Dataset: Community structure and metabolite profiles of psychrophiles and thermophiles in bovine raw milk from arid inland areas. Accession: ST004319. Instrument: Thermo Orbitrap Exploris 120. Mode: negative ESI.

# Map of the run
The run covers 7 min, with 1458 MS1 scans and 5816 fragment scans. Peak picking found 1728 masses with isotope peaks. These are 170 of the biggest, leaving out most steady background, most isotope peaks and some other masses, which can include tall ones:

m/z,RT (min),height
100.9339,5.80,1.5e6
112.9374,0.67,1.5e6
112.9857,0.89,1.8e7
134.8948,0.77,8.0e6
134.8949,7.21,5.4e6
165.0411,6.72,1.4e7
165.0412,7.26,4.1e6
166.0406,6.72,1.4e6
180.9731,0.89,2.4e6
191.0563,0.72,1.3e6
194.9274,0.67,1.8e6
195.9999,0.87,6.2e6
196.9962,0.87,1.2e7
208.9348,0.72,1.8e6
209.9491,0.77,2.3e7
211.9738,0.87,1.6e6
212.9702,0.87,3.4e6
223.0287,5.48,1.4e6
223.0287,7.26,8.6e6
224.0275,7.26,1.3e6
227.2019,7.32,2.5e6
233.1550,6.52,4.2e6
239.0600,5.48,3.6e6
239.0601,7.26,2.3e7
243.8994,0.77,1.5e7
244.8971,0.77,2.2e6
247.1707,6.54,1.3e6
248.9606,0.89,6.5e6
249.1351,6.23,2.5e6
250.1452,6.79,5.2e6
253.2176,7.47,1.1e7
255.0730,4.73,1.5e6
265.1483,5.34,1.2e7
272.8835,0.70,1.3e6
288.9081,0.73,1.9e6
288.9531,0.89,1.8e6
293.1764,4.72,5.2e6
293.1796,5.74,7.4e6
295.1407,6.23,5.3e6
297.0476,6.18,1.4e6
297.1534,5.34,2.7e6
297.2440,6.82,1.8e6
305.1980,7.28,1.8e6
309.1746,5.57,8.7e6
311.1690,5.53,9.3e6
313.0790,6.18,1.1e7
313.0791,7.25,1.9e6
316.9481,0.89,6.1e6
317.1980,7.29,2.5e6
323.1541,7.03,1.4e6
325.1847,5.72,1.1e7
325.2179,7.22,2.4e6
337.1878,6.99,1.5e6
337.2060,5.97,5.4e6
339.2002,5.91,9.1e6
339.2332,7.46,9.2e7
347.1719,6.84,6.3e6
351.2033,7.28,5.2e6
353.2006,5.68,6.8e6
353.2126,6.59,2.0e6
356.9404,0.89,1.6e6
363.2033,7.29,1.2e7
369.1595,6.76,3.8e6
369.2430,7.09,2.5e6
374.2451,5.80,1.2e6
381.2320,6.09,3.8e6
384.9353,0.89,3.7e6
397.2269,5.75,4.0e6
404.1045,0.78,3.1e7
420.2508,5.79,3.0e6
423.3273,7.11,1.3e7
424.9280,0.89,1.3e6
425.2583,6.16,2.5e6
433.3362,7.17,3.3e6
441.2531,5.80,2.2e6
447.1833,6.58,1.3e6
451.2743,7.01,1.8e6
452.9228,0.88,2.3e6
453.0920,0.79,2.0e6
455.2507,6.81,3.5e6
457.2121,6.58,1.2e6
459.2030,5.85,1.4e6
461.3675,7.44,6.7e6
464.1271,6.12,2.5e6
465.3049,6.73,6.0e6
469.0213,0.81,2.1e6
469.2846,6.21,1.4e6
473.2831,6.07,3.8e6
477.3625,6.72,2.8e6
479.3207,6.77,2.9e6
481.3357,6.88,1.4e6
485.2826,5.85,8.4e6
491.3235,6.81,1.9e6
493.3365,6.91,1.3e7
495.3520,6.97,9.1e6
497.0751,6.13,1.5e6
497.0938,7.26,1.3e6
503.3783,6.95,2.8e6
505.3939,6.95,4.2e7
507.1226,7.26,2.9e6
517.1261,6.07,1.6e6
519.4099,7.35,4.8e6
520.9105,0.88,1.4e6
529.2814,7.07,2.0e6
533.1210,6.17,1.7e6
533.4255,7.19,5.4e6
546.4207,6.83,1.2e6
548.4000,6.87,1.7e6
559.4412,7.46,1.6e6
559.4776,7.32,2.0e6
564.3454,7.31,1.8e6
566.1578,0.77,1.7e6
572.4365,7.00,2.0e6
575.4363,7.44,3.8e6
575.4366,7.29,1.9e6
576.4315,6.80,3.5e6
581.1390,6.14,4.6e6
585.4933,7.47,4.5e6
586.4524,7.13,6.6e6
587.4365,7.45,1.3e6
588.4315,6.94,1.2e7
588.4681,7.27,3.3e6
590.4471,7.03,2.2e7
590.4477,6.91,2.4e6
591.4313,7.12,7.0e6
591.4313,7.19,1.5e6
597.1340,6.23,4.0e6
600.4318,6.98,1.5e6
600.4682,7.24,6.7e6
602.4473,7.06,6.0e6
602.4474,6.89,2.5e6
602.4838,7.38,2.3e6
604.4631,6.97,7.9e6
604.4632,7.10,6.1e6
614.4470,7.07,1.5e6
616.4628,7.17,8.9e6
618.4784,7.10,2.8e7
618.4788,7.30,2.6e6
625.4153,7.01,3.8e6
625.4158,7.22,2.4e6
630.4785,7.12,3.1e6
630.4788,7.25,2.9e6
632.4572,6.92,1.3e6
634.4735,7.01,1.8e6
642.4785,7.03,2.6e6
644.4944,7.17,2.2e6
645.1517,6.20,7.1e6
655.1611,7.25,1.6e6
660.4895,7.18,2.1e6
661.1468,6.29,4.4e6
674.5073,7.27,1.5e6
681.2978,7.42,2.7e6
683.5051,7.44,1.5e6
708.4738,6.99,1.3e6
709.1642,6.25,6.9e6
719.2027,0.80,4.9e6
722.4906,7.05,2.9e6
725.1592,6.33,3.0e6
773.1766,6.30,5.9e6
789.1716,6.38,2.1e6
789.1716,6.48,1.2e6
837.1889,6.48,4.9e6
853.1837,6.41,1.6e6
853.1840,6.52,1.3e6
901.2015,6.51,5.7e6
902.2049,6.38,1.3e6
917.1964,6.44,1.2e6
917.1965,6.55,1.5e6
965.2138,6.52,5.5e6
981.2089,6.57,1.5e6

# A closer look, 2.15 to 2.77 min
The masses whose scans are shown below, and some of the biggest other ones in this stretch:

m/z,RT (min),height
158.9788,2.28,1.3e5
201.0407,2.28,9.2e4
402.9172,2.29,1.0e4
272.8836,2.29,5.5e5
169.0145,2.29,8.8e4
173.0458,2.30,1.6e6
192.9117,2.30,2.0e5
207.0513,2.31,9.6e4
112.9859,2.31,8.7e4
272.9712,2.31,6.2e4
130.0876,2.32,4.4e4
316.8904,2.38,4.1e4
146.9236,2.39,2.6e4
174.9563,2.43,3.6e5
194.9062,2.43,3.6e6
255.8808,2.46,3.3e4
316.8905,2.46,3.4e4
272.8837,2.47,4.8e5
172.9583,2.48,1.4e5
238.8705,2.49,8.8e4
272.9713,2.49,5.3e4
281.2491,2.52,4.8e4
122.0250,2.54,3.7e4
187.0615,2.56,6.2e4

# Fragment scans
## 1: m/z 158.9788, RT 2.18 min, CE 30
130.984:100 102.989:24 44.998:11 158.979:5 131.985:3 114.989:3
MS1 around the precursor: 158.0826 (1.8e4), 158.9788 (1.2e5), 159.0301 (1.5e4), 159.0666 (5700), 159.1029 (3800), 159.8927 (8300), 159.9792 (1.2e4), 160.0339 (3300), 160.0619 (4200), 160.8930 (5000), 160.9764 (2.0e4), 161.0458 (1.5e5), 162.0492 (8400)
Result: Probably not a sample metabolite as such: magnesium adduct ion, MgC3H3O6-. (p = 0.86)

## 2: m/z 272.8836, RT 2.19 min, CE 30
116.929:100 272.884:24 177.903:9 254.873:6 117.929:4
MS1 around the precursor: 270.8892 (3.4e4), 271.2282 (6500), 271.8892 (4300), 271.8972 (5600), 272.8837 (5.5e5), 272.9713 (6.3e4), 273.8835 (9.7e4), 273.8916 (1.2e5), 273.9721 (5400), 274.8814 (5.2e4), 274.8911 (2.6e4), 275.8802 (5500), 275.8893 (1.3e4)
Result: Reads as inorganic or metal-containing ion. (p = 0.80)

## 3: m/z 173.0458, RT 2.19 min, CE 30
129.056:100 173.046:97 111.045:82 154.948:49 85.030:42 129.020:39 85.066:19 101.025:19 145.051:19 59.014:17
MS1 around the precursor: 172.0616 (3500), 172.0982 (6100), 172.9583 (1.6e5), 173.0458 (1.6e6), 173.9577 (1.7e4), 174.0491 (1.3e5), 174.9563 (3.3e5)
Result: C7H9O5-; most likely C7H10O5 as [M-H]-. No structure assigned. (p = 0.99).
Fragment ions:
  59.014 C2H3O2-
  85.030 C4H5O2- (loss of C3H4O3)
  85.066 C5H9O- (loss of C2O4)
  101.025 C4H5O3- (loss of C3H4O2)
  111.045 C6H7O2- (loss of CH2O3)
  129.020 C5H5O4- (loss of C2H4O)
  129.056 C6H9O3- (loss of CO2)
  145.051 C6H9O4- (loss of CO)
  173.046 precursor
Possible structures for C7H10O5 [M-H]- (probability):
  2-Oxoheptanedioic acid, O=C(O)CCCCC(=O)C(=O)O (30%)
  C=C(C(=O)O)C(O)CCC(=O)O (in silico) (5%)
  2-(2-oxoethyl)pentanedioic acid, O=CCC(CCC(=O)O)C(=O)O (4%)
  O=C(O)CCC1OC(=O)CC1O (in silico) (3%)
  something else (58%)

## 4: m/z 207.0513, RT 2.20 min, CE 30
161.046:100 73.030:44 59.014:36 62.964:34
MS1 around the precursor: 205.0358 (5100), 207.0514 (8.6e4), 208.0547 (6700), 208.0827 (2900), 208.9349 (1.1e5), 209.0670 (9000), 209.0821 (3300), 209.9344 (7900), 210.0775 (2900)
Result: The ion is C7H11O7-. (p = 0.99).
Fragment ions:
  59.014 C2H3O2-
  73.030 C3H5O2-
  161.046 C6H9O5- (loss of CH2O2)

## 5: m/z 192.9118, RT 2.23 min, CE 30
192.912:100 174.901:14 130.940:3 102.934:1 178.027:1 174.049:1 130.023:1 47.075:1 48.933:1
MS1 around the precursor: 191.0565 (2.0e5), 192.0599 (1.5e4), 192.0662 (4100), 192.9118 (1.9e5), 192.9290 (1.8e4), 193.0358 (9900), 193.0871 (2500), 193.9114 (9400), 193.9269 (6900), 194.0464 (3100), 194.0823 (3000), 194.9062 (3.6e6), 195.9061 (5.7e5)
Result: Reads as inorganic or metal-containing ion. (p = 0.80)

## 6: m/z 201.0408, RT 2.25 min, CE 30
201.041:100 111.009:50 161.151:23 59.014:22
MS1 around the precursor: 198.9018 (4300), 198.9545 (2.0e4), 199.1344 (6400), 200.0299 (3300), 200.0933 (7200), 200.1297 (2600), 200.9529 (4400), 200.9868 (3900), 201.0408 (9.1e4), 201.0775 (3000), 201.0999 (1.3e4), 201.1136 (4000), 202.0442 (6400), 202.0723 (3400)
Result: The ion is C8H9O6-. (p = 0.95).
Fragment ions:
  59.014 C2H3O2-
  111.009 C5H3O3- (loss of C3H6O3)
  201.041 precursor
Possible structures for C8H10O6 [M-H]- (probability):
  [5-(2-hydroxyethyl)-2-oxo-1,3-dioxol-4-yl]methyl acetate, CC(=O)OCc1oc(=O)oc1CCO (14%)
  CC12OC3=C(O)C(O1)C(CO)OC3O2 (4%)
  something else (82%)

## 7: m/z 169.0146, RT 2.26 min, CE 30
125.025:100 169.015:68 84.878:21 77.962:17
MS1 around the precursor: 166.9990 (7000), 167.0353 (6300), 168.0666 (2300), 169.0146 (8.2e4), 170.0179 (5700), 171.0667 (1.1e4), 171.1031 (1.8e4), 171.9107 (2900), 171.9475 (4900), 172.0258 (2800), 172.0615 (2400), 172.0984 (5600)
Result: C7H5O5-; most likely C7H6O5 as [M-H]-. No structure assigned. (p = 0.92).
Fragment ions:
  125.025 C6H5O3- (loss of CO2)
  169.015 precursor

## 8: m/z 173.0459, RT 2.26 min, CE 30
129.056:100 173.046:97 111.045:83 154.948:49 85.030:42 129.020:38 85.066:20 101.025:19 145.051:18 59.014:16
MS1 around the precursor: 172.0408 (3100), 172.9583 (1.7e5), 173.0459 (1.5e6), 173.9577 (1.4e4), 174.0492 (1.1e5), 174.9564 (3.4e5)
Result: C7H9O5-; most likely C7H10O5 as [M-H]-. No structure assigned. (p = 0.99).
Fragment ions:
  59.014 C2H3O2-
  85.030 C4H5O2- (loss of C3H4O3)
  85.066 C5H9O- (loss of C2O4)
  101.025 C4H5O3- (loss of C3H4O2)
  111.045 C6H7O2- (loss of CH2O3)
  129.020 C5H5O4- (loss of C2H4O)
  129.056 C6H9O3- (loss of CO2)
  145.051 C6H9O4- (loss of CO)
  173.046 precursor
Possible structures for C7H10O5 [M-H]- (probability):
  2-Oxoheptanedioic acid, O=C(O)CCCCC(=O)C(=O)O (30%)
  C=C(C(=O)O)C(O)CCC(=O)O (in silico) (5%)
  2-(2-oxoethyl)pentanedioic acid, O=CCC(CCC(=O)O)C(=O)O (4%)
  O=C(O)CCC1OC(=O)CC1O (in silico) (3%)
  something else (58%)

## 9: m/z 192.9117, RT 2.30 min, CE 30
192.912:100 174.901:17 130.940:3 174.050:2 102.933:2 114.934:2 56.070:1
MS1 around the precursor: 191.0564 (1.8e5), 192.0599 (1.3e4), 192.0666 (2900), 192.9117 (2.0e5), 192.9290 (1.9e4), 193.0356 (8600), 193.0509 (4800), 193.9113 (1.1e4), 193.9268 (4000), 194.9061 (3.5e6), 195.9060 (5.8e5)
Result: Reads as inorganic or metal-containing ion. (p = 0.80)

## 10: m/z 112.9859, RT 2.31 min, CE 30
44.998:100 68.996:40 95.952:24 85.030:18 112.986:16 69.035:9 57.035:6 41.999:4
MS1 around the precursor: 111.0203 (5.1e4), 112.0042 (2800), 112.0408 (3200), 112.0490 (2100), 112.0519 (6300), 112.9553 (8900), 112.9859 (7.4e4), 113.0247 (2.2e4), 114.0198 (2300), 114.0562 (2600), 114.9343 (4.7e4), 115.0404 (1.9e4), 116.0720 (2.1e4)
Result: The ion is C2F3O2-. Much of the strong signal is not assigned to this ion.

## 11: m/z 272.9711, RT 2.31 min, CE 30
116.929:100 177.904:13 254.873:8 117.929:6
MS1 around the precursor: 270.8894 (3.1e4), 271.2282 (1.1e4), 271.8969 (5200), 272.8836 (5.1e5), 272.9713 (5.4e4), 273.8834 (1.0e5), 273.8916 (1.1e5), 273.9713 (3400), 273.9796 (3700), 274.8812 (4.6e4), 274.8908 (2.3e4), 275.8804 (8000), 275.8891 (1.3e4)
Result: Reads as inorganic or metal-containing ion. (p = 0.80) The spectrum may be mixed.

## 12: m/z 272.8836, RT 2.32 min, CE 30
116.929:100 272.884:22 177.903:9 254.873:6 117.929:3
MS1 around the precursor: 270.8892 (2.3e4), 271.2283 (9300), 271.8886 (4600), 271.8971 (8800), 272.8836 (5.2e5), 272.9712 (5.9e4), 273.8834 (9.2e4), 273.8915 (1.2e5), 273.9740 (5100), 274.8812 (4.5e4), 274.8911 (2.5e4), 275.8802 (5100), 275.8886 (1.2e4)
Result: Reads as inorganic or metal-containing ion. (p = 0.80)

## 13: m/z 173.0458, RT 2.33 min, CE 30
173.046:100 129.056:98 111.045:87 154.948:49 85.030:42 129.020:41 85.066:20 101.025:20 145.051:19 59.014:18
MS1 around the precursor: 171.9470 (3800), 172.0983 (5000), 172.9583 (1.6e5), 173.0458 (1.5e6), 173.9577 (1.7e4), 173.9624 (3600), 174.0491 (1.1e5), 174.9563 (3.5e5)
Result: C7H9O5-; most likely C7H10O5 as [M-H]-. No structure assigned. (p = 0.99).
Fragment ions:
  59.014 C2H3O2-
  85.030 C4H5O2- (loss of C3H4O3)
  85.066 C5H9O- (loss of C2O4)
  101.025 C4H5O3- (loss of C3H4O2)
  111.045 C6H7O2- (loss of CH2O3)
  129.020 C5H5O4- (loss of C2H4O)
  129.056 C6H9O3- (loss of CO2)
  145.051 C6H9O4- (loss of CO)
  173.046 precursor
Possible structures for C7H10O5 [M-H]- (probability):
  2-Oxoheptanedioic acid, O=C(O)CCCCC(=O)C(=O)O (30%)
  C=C(C(=O)O)C(O)CCC(=O)O (in silico) (5%)
  2-(2-oxoethyl)pentanedioic acid, O=CCC(CCC(=O)O)C(=O)O (4%)
  O=C(O)CCC1OC(=O)CC1O (in silico) (3%)
  something else (58%)

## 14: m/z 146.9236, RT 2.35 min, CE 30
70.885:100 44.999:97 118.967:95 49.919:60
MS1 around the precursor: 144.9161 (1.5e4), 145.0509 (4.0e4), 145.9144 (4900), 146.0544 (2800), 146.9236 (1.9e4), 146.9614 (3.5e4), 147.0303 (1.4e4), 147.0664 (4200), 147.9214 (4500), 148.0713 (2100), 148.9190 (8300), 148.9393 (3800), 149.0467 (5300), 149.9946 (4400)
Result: Reads as inorganic or metal-containing ion. (p = 0.65) The spectrum may be mixed.

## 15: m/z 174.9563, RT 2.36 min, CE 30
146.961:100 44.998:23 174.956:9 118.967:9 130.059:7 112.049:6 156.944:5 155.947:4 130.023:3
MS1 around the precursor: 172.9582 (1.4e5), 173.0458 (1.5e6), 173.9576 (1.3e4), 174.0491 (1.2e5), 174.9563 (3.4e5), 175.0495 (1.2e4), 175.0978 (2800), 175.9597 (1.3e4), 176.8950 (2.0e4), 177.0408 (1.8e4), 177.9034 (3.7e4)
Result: Reads as inorganic or metal-containing ion. A better scan would help confirm this. (p = 0.78)

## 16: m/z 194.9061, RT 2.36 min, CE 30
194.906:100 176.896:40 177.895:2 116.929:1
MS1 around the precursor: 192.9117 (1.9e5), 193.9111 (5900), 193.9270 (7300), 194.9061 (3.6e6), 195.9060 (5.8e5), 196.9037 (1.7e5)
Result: Reads as inorganic or metal-containing ion. (p = 0.80)

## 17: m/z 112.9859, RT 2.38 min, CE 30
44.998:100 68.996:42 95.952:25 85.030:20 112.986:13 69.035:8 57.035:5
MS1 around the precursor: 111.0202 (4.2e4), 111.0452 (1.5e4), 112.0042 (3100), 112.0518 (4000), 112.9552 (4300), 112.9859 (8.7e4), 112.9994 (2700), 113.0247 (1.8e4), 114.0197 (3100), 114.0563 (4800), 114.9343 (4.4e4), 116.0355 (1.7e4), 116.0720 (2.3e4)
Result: The ion is C2F3O2-. Much of the strong signal is not assigned to this ion.

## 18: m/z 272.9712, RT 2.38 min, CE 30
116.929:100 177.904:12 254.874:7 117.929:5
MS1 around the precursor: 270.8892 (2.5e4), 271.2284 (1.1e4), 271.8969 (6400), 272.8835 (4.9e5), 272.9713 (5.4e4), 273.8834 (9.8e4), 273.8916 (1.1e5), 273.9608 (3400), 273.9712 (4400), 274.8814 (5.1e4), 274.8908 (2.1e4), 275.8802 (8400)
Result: Reads as inorganic or metal-containing ion. (p = 0.80) The spectrum may be mixed.

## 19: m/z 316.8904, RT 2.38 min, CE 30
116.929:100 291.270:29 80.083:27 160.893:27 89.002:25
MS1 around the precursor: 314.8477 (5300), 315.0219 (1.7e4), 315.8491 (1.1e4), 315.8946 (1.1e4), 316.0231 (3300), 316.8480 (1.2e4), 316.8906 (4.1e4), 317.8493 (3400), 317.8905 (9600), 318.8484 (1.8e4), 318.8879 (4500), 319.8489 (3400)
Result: Reads as inorganic or metal-containing ion. A better scan would help confirm this. (p = 0.78)

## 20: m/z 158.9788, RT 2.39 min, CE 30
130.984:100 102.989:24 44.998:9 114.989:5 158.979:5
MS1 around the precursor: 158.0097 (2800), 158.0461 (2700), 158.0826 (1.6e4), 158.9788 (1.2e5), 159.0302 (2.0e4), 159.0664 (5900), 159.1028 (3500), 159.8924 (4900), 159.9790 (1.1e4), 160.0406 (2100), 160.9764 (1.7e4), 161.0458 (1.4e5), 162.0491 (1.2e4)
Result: Probably not a sample metabolite as such: magnesium adduct ion, MgC3H3O6-. (p = 0.86)

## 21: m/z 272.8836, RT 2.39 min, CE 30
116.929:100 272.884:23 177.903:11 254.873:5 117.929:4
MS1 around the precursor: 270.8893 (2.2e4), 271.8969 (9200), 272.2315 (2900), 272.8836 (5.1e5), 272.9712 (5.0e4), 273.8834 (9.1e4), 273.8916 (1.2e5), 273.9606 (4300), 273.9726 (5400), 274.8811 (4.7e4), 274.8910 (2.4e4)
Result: Reads as inorganic or metal-containing ion. (p = 0.80)

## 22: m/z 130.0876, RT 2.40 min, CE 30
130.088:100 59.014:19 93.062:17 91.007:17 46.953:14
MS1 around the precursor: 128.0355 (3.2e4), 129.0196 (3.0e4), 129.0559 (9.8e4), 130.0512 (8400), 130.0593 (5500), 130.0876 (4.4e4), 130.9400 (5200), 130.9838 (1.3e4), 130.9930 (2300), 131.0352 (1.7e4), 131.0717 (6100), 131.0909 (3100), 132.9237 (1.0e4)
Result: C6H12NO2-; most likely C6H13NO2 as [M-H]-. No structure assigned.

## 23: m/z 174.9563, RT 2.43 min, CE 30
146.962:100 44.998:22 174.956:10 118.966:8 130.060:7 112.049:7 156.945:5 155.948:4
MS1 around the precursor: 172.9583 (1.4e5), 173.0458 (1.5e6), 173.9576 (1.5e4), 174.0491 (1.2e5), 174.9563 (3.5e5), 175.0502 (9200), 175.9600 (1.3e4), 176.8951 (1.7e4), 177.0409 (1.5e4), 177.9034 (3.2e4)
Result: Reads as inorganic or metal-containing ion. A better scan would help confirm this. (p = 0.78)

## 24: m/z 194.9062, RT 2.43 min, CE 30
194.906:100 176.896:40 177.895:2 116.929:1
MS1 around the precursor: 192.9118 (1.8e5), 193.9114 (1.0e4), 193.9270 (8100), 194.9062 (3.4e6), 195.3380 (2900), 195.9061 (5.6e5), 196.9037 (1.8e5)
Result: Reads as inorganic or metal-containing ion. (p = 0.80)

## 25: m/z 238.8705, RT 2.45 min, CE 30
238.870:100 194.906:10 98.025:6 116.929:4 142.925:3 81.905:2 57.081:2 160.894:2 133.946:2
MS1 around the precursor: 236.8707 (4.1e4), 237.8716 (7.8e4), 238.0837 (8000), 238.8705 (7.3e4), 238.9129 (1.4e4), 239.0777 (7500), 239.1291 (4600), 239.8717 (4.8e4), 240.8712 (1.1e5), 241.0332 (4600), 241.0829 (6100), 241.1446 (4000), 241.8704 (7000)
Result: Reads as inorganic or metal-containing ion. (p = 0.80)

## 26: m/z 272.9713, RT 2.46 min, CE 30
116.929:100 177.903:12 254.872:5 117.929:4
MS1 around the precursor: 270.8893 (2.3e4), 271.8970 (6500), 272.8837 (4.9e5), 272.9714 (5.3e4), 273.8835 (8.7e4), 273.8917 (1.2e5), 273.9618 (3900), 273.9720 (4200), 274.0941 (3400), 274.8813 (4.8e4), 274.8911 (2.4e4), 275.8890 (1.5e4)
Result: Reads as inorganic or metal-containing ion. (p = 0.80) The spectrum may be mixed.

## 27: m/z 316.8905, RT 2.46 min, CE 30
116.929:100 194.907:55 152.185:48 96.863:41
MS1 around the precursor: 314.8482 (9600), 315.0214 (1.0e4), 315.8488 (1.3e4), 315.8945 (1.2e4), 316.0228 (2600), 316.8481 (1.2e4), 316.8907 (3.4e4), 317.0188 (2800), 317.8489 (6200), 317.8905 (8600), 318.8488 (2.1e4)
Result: Reads as inorganic or metal-containing ion. (p = 0.65)

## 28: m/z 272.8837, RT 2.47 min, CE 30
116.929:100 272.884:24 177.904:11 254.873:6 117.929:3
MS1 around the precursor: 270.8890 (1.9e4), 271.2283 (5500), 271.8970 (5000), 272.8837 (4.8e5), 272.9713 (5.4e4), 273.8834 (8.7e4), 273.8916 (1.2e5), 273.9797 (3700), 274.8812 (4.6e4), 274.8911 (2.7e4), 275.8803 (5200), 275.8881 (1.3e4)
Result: Reads as inorganic or metal-containing ion. (p = 0.80)

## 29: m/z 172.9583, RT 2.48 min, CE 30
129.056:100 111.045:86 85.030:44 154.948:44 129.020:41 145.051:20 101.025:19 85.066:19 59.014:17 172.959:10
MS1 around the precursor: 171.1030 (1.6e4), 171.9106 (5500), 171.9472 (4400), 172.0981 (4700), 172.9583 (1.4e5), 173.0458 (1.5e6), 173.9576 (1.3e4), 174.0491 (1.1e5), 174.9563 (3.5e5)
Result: Losses from the precursor: H2O to 154.948. No formula scored well. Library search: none. The spectrum may be mixed.

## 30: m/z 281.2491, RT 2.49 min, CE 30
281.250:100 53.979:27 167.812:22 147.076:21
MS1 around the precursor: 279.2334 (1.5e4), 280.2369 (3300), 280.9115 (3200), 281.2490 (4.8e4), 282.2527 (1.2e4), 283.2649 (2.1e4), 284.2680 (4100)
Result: The ion is C18H33O2-.

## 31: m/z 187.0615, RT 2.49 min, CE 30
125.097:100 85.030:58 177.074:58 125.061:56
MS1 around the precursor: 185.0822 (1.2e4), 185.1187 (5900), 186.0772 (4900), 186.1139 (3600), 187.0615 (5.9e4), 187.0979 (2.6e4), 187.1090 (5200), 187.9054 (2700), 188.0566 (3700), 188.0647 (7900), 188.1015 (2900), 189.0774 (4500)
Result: C8H11O5-; most likely C8H12O5 as [M-H]-. No structure assigned.

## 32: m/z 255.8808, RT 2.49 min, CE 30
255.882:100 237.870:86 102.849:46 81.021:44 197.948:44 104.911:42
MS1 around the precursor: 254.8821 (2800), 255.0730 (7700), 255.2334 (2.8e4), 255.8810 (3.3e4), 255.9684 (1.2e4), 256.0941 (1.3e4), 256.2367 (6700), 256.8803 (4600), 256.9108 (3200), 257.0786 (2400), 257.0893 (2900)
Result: Reads as inorganic or metal-containing ion. (p = 0.65) The spectrum may be mixed.

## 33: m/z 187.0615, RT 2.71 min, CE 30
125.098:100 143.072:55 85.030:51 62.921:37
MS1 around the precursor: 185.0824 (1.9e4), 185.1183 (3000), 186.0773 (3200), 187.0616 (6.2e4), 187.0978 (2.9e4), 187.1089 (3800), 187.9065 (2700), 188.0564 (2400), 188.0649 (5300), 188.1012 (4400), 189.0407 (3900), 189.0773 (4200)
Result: The ion is C8H11O5-.

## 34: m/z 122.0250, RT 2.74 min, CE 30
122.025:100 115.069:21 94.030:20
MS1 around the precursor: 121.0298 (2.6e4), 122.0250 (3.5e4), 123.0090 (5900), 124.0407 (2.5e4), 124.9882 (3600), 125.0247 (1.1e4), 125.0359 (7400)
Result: The ion is C6H4NO2-. A better scan would help confirm this.

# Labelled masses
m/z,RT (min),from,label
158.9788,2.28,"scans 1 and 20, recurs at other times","probably a magnesium adduct ion (perhaps background, or a peak's tail)"
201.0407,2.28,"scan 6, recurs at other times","C8H9O6- (perhaps background, or a peak's tail)"
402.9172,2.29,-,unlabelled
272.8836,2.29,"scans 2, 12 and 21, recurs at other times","probably an inorganic or metal-containing ion (perhaps background, or a peak's tail)"
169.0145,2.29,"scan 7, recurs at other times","probably C7H6O5 [M-H]- (perhaps background, or a peak's tail)"
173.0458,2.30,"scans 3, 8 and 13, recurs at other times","probably C7H10O5 [M-H]- (perhaps background, or a peak's tail)"
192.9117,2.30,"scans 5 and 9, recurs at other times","probably an inorganic or metal-containing ion (perhaps background, or a peak's tail)"
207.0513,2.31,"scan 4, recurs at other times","C7H11O7- (perhaps background, or a peak's tail)"
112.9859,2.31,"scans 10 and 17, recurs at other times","probably C2F3O2- (the spectrum may be mixed) (perhaps background, or a peak's tail)"
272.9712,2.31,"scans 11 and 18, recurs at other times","probably an inorganic or metal-containing ion (perhaps background, or a peak's tail)"
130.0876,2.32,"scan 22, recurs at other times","probably C6H13NO2 [M-H]- (perhaps background, or a peak's tail)"
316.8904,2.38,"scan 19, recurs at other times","probably an inorganic or metal-containing ion (perhaps background, or a peak's tail)"
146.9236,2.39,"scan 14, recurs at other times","probably an inorganic or metal-containing ion (perhaps background, or a peak's tail)"
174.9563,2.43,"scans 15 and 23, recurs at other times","probably an inorganic or metal-containing ion (perhaps background, or a peak's tail)"
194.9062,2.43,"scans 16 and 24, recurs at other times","probably an inorganic or metal-containing ion (perhaps background, or a peak's tail)"
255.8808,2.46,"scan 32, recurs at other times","probably an inorganic or metal-containing ion (perhaps background, or a peak's tail)"
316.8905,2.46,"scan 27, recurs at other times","probably an inorganic or metal-containing ion (perhaps background, or a peak's tail)"
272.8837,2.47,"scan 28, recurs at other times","probably an inorganic or metal-containing ion (perhaps background, or a peak's tail)"
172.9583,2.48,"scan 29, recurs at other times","unlabelled (perhaps background, or a peak's tail)"
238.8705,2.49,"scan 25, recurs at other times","probably an inorganic or metal-containing ion (perhaps background, or a peak's tail)"
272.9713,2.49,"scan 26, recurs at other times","probably an inorganic or metal-containing ion (perhaps background, or a peak's tail)"
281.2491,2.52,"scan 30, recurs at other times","probably C18H33O2- (perhaps background, or a peak's tail)"
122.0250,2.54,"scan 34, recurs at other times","probably C6H4NO2- (perhaps background, or a peak's tail)"
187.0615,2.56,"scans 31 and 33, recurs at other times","probably C8H12O5 [M-H]- (perhaps background, or a peak's tail)"